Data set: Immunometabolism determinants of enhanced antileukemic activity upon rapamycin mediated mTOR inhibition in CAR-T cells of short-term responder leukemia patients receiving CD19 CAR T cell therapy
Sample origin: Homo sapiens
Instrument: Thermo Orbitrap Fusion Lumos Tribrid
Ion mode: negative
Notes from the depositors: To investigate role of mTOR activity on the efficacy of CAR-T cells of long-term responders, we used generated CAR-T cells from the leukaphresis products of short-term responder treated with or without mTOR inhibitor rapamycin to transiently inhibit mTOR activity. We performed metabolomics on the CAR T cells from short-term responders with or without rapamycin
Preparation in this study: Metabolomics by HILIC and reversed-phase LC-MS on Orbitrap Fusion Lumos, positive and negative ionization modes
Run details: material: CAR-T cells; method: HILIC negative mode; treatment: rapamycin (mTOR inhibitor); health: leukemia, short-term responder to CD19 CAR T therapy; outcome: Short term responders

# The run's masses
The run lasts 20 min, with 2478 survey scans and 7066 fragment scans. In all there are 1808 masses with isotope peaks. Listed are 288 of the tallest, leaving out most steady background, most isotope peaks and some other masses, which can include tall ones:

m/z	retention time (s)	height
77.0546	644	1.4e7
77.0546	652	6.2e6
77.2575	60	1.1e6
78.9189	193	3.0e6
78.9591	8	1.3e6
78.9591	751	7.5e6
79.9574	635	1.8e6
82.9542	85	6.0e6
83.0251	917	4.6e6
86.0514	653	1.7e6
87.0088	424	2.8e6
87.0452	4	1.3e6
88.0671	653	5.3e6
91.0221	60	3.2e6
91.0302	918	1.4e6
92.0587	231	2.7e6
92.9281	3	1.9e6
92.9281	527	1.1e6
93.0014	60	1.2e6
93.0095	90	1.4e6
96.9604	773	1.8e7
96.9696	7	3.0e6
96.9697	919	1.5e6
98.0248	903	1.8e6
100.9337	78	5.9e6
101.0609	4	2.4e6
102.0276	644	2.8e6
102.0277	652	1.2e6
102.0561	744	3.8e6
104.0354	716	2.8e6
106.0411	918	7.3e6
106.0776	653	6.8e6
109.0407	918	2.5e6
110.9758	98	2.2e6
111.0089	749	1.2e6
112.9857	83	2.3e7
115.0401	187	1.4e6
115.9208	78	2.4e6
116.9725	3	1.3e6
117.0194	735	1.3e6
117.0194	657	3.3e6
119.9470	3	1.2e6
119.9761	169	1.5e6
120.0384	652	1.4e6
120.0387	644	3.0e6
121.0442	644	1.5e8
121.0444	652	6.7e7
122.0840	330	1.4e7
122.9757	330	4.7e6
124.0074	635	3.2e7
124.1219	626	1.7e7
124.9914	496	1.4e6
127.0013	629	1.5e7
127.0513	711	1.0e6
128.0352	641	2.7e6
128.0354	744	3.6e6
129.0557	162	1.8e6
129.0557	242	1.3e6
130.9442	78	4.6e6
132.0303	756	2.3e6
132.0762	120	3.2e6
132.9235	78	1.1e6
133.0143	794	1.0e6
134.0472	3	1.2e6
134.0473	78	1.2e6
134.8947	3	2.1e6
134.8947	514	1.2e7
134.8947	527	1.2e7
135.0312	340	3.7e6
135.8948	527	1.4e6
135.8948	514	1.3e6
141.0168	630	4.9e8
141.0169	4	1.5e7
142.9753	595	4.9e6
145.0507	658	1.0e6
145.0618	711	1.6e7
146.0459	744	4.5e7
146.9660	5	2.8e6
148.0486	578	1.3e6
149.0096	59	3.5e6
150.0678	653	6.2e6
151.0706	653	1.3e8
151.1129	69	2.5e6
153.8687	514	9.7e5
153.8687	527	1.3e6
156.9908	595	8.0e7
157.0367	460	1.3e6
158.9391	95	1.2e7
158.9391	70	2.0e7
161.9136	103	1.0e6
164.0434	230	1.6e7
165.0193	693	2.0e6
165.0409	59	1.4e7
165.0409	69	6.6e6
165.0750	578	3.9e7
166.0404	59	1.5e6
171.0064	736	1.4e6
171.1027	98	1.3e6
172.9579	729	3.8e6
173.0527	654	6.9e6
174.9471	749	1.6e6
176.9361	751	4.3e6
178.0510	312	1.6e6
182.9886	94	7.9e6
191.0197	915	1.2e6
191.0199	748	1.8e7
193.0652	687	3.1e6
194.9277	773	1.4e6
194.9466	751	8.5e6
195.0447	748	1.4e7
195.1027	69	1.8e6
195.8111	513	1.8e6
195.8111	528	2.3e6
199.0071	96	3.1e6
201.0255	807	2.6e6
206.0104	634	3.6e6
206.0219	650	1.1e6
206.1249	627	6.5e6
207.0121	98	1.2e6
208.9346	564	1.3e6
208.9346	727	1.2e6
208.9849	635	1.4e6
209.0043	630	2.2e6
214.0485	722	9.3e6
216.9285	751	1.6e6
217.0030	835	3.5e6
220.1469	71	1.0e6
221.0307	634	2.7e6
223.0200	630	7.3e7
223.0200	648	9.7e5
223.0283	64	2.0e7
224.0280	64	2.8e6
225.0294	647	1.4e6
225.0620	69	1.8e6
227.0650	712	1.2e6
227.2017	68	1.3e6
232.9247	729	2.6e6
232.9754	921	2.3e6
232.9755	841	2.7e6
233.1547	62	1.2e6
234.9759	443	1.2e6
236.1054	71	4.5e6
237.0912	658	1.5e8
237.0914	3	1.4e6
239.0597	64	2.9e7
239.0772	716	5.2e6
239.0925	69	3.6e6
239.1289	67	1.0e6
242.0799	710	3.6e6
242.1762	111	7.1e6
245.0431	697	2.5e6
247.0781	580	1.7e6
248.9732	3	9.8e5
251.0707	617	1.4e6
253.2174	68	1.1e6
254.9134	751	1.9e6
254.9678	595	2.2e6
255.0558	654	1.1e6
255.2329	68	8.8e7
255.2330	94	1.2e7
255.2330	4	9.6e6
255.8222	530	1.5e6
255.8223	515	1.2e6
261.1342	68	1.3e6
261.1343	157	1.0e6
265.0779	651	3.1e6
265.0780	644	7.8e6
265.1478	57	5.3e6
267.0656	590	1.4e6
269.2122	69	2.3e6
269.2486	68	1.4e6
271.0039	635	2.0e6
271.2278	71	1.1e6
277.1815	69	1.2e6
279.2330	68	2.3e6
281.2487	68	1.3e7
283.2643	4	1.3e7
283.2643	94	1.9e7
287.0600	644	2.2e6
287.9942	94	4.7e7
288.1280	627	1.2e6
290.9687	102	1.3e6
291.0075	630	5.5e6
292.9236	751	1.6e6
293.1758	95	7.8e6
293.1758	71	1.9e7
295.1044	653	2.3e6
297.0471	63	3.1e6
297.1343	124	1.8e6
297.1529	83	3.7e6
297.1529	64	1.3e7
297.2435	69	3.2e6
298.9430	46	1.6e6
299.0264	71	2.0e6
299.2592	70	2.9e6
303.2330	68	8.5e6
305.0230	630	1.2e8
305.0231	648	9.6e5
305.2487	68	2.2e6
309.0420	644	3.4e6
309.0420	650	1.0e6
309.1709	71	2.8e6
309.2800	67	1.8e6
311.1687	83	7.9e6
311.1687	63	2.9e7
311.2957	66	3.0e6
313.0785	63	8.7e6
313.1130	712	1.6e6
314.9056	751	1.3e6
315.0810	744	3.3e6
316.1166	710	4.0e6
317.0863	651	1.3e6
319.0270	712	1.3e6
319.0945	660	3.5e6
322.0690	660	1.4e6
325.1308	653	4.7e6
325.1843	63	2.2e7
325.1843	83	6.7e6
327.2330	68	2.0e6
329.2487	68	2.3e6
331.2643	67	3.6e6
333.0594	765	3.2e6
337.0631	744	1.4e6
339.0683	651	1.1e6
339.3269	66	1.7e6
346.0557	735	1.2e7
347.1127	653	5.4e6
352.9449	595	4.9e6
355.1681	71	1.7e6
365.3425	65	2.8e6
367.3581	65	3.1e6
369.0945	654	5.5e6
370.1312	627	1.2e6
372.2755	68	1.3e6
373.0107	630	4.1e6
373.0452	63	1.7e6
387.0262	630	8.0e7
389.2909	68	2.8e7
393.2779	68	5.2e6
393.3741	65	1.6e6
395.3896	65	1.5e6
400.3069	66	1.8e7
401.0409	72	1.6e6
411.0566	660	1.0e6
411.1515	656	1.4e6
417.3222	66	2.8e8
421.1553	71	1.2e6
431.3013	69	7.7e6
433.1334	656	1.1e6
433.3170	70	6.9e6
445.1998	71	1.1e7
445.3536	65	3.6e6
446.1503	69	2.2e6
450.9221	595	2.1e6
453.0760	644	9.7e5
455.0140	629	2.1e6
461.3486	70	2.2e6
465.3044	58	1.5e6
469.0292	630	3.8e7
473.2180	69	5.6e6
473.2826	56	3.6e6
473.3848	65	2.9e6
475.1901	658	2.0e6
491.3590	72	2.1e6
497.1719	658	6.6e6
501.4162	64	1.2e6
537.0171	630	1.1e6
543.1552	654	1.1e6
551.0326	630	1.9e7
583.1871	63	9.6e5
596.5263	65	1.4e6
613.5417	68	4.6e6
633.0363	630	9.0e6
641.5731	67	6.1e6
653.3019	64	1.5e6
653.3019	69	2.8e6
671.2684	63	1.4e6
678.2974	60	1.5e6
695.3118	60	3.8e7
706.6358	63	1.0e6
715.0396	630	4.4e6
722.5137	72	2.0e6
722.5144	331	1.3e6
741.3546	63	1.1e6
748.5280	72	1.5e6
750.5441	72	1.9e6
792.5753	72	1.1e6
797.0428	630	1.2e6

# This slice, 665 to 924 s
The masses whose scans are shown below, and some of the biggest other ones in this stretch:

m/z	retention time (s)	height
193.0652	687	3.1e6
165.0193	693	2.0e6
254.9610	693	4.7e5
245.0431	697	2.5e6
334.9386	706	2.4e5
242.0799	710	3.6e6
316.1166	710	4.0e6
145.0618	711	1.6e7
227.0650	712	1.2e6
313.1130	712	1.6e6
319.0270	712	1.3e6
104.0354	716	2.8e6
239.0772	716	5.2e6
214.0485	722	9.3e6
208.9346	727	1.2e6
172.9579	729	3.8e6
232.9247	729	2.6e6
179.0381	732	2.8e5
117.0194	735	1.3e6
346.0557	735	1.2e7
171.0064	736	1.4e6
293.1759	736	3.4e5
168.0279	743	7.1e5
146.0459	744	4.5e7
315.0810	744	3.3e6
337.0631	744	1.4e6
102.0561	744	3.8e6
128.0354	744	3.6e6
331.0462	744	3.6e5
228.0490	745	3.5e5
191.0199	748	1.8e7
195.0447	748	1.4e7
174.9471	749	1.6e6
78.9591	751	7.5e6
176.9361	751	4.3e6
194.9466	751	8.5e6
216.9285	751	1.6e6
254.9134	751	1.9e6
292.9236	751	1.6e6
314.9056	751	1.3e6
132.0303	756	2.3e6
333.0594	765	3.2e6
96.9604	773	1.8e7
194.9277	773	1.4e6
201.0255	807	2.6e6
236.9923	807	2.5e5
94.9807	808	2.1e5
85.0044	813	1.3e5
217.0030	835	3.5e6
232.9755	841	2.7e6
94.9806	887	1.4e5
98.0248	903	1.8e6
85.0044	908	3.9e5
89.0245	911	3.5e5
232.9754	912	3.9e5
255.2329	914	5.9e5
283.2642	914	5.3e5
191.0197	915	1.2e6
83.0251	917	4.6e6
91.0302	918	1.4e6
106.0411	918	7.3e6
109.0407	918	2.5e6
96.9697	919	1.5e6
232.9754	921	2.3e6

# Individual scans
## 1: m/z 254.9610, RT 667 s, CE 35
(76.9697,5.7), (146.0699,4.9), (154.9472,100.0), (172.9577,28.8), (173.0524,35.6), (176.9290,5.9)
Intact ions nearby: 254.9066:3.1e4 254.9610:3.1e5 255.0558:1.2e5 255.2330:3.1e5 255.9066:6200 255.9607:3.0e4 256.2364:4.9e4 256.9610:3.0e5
Likely inorganic or metal-containing ion. The spectrum may be mixed.

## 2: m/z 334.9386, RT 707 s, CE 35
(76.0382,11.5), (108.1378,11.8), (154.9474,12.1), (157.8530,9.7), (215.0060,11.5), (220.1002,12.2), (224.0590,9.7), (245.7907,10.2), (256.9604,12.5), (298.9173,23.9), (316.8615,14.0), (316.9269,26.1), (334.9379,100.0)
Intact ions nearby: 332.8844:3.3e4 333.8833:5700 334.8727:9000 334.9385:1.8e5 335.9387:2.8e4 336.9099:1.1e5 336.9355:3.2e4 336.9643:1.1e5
Likely inorganic or metal-containing ion.

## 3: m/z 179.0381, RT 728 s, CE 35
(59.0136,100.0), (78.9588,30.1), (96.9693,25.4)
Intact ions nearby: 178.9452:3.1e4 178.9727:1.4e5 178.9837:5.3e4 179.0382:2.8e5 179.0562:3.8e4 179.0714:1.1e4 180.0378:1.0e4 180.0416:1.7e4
Tentative composition C6H11O4S-.
Annotated peaks:
  59.0136 C2H3O2- loss of C4H8O2S

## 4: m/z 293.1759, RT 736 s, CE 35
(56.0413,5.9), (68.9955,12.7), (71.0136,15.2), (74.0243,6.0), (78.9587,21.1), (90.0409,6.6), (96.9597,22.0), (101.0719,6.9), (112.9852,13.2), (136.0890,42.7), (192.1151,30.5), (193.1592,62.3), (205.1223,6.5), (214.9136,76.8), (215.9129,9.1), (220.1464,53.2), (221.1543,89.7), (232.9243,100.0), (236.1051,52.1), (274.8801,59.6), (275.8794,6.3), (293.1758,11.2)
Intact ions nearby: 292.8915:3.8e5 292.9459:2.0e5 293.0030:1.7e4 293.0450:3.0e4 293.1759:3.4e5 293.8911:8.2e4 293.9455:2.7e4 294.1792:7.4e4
Likely formula C17H26O4 ([M-H]-, ion C17H25O4-). Class: Prenol lipids. The spectrum may be mixed.
Structure candidates for C17H26O4 [M-H]-, most likely first:
  CC(C)(C)C1=CC(O)(CCC(=O)O)C=C(C(C)(C)C)C1=O (29%)
  2-(3,5-ditert-butyl-4-hydroxyphenoxy)propanoic acid, CC(Oc1cc(C(C)(C)C)c(O)c(C(C)(C)C)c1)C(=O)O (4%)
  CCOC(=O)C1=CC(O)(C(C)(C)C)C(=O)C(C(C)(C)C)=C1 (3%)
  something else (64%)
Annotated peaks:
  71.0136 C3H3O2-
  136.0890 C9H12O-•
  192.1151 C12H16O2-•
  193.1592 C13H21O- loss of C4H4O3
  205.1223 C13H17O2- loss of C4H8O2
  220.1464 C14H20O2-•
  221.1543 C14H21O2- loss of C3H4O2
  236.1051 C13H16O4-•
  293.1758 C17H25O4- (precursor)

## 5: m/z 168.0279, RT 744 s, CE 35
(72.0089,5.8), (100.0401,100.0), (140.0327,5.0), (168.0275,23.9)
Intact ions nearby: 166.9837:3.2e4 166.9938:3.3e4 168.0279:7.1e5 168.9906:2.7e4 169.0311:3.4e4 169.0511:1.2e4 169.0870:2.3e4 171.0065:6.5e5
Likely glutamic acid, NC(CCC(=O)O)C(=O)O (C5H9NO4, [M+Na-2H]-). Another ion of the same compound would help confirm this.
Annotated peaks:
  72.0089 C2H2NO2- loss of C3H5NaO2
  100.0401 C4H6NO2- loss of CHNaO2
  140.0327 C4H7NNaO3- loss of CO
  168.0275 C5H7NNaO4- (precursor)

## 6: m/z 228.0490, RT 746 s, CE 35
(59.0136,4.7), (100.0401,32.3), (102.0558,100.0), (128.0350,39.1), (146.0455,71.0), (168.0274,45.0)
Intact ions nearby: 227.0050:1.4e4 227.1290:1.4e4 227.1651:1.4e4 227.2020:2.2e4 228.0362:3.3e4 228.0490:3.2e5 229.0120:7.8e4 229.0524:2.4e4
Comes out with scan 5, and together they fit one molecule, C5H9NO4, as [M+Na-2H]- there and [M-H+CH3COONa]- here. Without that clue: Neutral losses: C2H4O2 to 168.0274. Small ions: 146.0455 C5H8NO4-, 128.0350 C5H6NO3-, 102.0558 C4H8NO2-, 100.0401 C4H6NO2-.

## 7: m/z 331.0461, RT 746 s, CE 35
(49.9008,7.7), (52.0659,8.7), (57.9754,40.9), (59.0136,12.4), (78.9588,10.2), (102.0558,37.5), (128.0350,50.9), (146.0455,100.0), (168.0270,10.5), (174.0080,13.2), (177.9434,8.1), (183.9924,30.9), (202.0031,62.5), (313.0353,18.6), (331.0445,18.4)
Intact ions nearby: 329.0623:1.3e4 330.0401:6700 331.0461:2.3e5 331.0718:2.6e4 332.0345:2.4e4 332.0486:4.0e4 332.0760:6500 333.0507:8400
Neutral losses: H2O to 313.0353, C5H7NO3 to 202.0031. Small ions: 146.0455 C5H8NO4-, 128.0350 C5H6NO3-, 102.0558 C4H8NO2-, 59.0136 C2H3O2-.

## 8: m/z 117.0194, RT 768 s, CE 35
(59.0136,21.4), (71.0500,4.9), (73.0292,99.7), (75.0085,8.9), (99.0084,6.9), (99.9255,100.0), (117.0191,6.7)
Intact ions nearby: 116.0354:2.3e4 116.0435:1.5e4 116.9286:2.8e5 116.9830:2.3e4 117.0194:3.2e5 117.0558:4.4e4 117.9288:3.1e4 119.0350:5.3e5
The ion is C4H5O4-. The spectrum may be mixed.
Annotated peaks:
  59.0136 C2H3O2- loss of C2H2O2
  73.0292 C3H5O2- loss of CO2
  75.0085 C2H3O3- loss of C2H2O
  99.0084 C4H3O3- loss of H2O
  117.0191 C4H5O4- (precursor)

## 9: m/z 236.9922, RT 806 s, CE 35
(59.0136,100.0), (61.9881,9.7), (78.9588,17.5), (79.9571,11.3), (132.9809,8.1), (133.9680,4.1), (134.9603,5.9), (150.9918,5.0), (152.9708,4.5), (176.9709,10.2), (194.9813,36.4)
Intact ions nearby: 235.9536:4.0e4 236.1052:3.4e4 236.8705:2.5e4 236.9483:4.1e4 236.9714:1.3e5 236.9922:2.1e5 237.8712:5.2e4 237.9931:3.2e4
Likely inorganic or metal-containing ion. The spectrum may be mixed.

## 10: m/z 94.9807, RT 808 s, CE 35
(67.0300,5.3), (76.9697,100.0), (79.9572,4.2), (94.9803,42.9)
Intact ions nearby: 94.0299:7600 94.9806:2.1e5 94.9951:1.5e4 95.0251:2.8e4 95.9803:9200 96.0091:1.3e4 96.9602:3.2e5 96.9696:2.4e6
Likely inorganic or metal-containing ion.

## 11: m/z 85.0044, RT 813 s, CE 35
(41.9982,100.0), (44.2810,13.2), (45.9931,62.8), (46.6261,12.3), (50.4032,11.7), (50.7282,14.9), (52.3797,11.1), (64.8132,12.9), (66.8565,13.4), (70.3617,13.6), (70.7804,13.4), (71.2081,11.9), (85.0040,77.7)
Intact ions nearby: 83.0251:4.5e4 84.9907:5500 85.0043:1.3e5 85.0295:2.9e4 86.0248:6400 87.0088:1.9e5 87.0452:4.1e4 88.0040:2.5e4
The ion is C2HN2O2-.
Annotated peaks:
  41.9982 CNO- loss of HNCO
  85.0040 C2HN2O2- (precursor)

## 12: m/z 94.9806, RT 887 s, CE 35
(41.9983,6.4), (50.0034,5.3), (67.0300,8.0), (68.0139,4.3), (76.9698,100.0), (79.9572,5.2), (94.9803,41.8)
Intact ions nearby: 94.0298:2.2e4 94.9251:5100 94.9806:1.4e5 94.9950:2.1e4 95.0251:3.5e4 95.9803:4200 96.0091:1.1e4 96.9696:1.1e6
Likely inorganic or metal-containing ion.

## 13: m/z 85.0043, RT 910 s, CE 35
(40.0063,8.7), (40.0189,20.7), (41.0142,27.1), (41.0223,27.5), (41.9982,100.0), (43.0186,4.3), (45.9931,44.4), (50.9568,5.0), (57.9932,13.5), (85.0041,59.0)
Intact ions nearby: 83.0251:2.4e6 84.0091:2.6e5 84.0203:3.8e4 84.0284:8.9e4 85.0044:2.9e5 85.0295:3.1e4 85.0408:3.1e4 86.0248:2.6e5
The ion is C2HN2O2-.
Annotated peaks:
  41.9982 CNO- loss of HNCO
  57.9932 CNO2- loss of HCN
  85.0041 C2HN2O2- (precursor)

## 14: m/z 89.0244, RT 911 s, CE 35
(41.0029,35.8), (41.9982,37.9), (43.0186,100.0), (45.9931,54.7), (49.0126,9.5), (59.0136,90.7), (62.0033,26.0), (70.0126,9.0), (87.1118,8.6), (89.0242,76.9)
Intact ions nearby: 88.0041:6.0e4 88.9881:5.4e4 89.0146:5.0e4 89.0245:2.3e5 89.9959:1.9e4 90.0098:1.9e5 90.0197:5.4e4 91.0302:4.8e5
The ion is C3H5O3-.
Annotated peaks:
  41.0029 C2HO- loss of CH4O2
  43.0186 C2H3O- loss of CH2O2
  59.0136 C2H3O2- loss of CH2O
  89.0242 C3H5O3- (precursor)

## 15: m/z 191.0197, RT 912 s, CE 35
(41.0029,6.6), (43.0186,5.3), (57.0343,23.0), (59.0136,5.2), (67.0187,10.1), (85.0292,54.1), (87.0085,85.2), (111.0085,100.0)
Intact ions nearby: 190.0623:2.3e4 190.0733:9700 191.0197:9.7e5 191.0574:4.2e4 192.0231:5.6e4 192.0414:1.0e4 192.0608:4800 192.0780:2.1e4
[M-H]- of Citric acid (C6H8O7); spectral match. O=C(O)CC(O)(CC(=O)O)C(=O)O.
Annotated peaks:
  41.0029 C2HO- loss of C4H6O6
  43.0186 C2H3O- loss of C4H4O6
  57.0343 C3H5O- loss of C3H2O6
  59.0136 C2H3O2- acetate or sugar cross-ring ion
  67.0187 C4H3O- loss of C2H4O6
  85.0292 C4H5O2- loss of C2H2O5
  87.0085 C3H3O3- loss of C3H4O4
  111.0085 C5H3O3- loss of CH4O4

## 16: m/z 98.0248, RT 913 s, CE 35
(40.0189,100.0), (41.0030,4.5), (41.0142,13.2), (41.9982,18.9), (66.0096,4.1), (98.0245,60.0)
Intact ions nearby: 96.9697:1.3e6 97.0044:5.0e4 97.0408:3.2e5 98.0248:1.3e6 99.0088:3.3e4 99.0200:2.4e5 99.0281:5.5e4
Likely formula C4H5NO2 ([M-H]-, ion C4H4NO2-).
Annotated peaks:
  40.0189 C2H2N- loss of C2H2O2
  41.0030 C2HO- loss of C2H3NO
  41.9982 CNO- loss of C3H4O
  98.0245 C4H4NO2- (precursor)

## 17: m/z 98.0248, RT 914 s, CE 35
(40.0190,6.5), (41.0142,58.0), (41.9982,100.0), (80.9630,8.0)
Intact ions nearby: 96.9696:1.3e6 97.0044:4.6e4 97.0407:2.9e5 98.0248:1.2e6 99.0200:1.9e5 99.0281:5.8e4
Likely formula C4H5NO2 ([M-H]-, ion C4H4NO2-).
Structure candidates for C4H5NO2 [M-H]-, most likely first:
  Succinimide, O=C1CCC(=O)N1 (38%)
  something else (62%)
Annotated peaks:
  40.0190 C2H2N- loss of C2H2O2
  41.9982 CNO- loss of C3H4O

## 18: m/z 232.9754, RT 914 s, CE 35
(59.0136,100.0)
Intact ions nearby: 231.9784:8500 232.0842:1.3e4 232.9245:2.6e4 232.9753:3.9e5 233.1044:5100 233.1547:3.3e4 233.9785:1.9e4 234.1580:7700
Tentative formulas, best first: C7H5O7S- 0.57. Top candidate: [M-H]- of C7H6O7S. Small ions: 59.0136 C2H3O2-.

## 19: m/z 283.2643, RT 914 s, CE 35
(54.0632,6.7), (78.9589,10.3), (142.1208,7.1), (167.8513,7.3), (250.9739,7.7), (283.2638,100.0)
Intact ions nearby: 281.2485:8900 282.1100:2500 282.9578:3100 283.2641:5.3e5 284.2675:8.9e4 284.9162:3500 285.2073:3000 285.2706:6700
The ion is C18H35O2-.

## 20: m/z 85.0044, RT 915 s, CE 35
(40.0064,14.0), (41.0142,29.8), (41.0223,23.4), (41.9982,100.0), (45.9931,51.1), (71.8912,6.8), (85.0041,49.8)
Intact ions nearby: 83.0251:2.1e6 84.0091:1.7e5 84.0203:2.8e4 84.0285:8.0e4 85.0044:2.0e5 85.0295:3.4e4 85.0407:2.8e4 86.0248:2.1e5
The ion is C2HN2O2-.
Annotated peaks:
  41.9982 CNO- loss of HNCO
  85.0041 C2HN2O2- (precursor)

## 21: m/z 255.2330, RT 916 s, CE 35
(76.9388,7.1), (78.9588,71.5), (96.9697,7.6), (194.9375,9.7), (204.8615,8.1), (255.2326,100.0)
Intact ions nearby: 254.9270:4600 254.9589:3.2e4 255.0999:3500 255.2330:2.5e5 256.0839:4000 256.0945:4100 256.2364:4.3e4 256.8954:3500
The ion is C16H31O2-.

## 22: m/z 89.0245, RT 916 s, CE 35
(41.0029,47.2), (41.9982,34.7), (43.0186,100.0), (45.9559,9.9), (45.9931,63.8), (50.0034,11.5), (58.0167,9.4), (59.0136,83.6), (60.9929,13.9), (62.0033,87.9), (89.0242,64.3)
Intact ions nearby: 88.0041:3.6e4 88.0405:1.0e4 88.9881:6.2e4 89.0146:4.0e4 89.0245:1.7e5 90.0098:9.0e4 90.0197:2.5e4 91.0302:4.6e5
The ion is C3H5O3-.
Annotated peaks:
  41.0029 C2HO- loss of CH4O2
  43.0186 C2H3O- loss of CH2O2
  59.0136 C2H3O2- loss of CH2O
  60.9929 CHO3- loss of C2H4
  89.0242 C3H5O3- (precursor)

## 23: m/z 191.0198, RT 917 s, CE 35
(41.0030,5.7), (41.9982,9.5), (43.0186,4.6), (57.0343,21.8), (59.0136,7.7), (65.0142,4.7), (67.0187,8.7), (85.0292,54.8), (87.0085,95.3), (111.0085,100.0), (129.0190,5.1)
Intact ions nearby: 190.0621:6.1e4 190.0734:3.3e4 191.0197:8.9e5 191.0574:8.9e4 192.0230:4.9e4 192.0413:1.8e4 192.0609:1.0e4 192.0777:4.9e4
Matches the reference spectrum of Citric acid. Formula C6H8O7, ion [M-H]-, structure O=C(O)CC(O)(CC(=O)O)C(=O)O.
Annotated peaks:
  41.0030 C2HO- loss of C4H6O6
  43.0186 C2H3O- loss of C4H4O6
  57.0343 C3H5O- loss of C3H2O6
  59.0136 C2H3O2- acetate or sugar cross-ring ion
  67.0187 C4H3O- loss of C2H4O6
  85.0292 C4H5O2- loss of C2H2O5
  87.0085 C3H3O3- loss of C3H4O4
  111.0085 C5H3O3- loss of CH4O4
  129.0190 C5H5O4- loss of CH2O3

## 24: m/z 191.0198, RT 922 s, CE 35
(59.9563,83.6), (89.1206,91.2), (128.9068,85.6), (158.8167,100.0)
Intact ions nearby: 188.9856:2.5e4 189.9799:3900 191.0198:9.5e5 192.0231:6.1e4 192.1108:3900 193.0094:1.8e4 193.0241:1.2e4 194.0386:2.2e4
Tentative composition C6H7O7-. Some main peaks are unassigned, so the spectrum may be mixed.

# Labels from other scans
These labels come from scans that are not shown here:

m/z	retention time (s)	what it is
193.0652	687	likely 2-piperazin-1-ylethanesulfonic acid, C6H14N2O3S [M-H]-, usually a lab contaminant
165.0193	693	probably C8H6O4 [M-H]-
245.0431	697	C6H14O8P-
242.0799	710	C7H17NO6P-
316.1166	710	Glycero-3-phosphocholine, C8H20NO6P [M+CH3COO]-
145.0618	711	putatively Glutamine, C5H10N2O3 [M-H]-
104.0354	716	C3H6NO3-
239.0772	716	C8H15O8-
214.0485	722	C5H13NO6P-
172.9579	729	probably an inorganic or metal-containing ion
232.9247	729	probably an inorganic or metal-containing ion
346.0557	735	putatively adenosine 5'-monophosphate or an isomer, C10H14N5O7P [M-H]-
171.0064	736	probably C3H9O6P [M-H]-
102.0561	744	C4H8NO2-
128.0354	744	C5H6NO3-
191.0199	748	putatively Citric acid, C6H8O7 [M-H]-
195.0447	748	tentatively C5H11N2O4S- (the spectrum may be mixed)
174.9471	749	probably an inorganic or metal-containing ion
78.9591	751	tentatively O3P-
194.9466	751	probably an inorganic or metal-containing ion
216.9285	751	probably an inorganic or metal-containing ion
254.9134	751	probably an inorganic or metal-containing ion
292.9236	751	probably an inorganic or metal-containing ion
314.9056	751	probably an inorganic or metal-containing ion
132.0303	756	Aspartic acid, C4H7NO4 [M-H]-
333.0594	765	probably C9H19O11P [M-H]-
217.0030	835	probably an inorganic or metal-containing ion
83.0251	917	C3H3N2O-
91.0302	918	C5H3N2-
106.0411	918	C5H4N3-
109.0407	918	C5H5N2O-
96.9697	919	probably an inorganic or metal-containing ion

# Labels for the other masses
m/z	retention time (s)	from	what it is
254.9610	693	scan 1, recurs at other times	probably an inorganic or metal-containing ion (perhaps background, or a peak's tail)
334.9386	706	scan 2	probably an inorganic or metal-containing ion
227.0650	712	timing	probably [M-H+CH3COONa]- of the molecule that gives 145.0618 (putatively Glutamine)
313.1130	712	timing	probably [2M+Na-2H]- of the molecule that gives 145.0618 (putatively Glutamine)
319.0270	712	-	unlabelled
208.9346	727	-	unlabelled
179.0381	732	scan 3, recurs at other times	tentatively C6H11O4S- (perhaps background, or a peak's tail)
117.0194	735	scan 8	C4H5O4- (the spectrum may be mixed)
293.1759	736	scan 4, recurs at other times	probably C17H26O4 [M-H]- (the spectrum may be mixed) (perhaps background, or a peak's tail)
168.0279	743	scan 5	likely glutamic acid, C5H9NO4 [M+Na-2H]-
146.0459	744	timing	probably [M-H]- of the molecule that gives 168.0279 (likely glutamic acid)
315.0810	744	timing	probably [2M+Na-2H]- of the molecule that gives 168.0279 (likely glutamic acid)
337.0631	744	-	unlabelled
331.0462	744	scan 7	unlabelled
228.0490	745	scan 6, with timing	probably [M-H+CH3COONa]- of the molecule that gives 168.0279 (likely glutamic acid)
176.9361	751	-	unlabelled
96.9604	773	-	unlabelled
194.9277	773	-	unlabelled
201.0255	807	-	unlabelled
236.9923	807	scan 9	probably an inorganic or metal-containing ion
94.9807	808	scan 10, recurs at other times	probably an inorganic or metal-containing ion (perhaps background, or a peak's tail)
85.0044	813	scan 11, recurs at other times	C2HN2O2- (perhaps background, or a peak's tail)
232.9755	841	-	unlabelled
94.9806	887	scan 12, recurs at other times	probably an inorganic or metal-containing ion (perhaps background, or a peak's tail)
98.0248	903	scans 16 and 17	probably C4H5NO2 [M-H]-
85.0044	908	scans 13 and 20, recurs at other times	C2HN2O2- (perhaps background, or a peak's tail)
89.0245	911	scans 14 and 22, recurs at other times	C3H5O3- (perhaps background, or a peak's tail)
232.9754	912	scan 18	unlabelled
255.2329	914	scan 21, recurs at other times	probably C16H31O2- (perhaps background, or a peak's tail)
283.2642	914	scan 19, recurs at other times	probably C18H35O2- (perhaps background, or a peak's tail)
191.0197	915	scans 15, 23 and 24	putatively Citric acid, C6H8O7 [M-H]-
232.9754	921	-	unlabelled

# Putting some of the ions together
- At 711 s, 3 masses probably come from one molecule, putatively Glutamine (C5H10N2O3): 145.0618 [M-H]-, 227.0650 [M-H+CH3COONa]- and 313.1130 [2M+Na-2H]-.
- At 743 s, 4 masses probably come from one molecule, likely glutamic acid (C5H9NO4): 168.0279 [M+Na-2H]-, 146.0459 [M-H]-, 228.0490 [M-H+CH3COONa]- and 315.0810 [2M+Na-2H]-.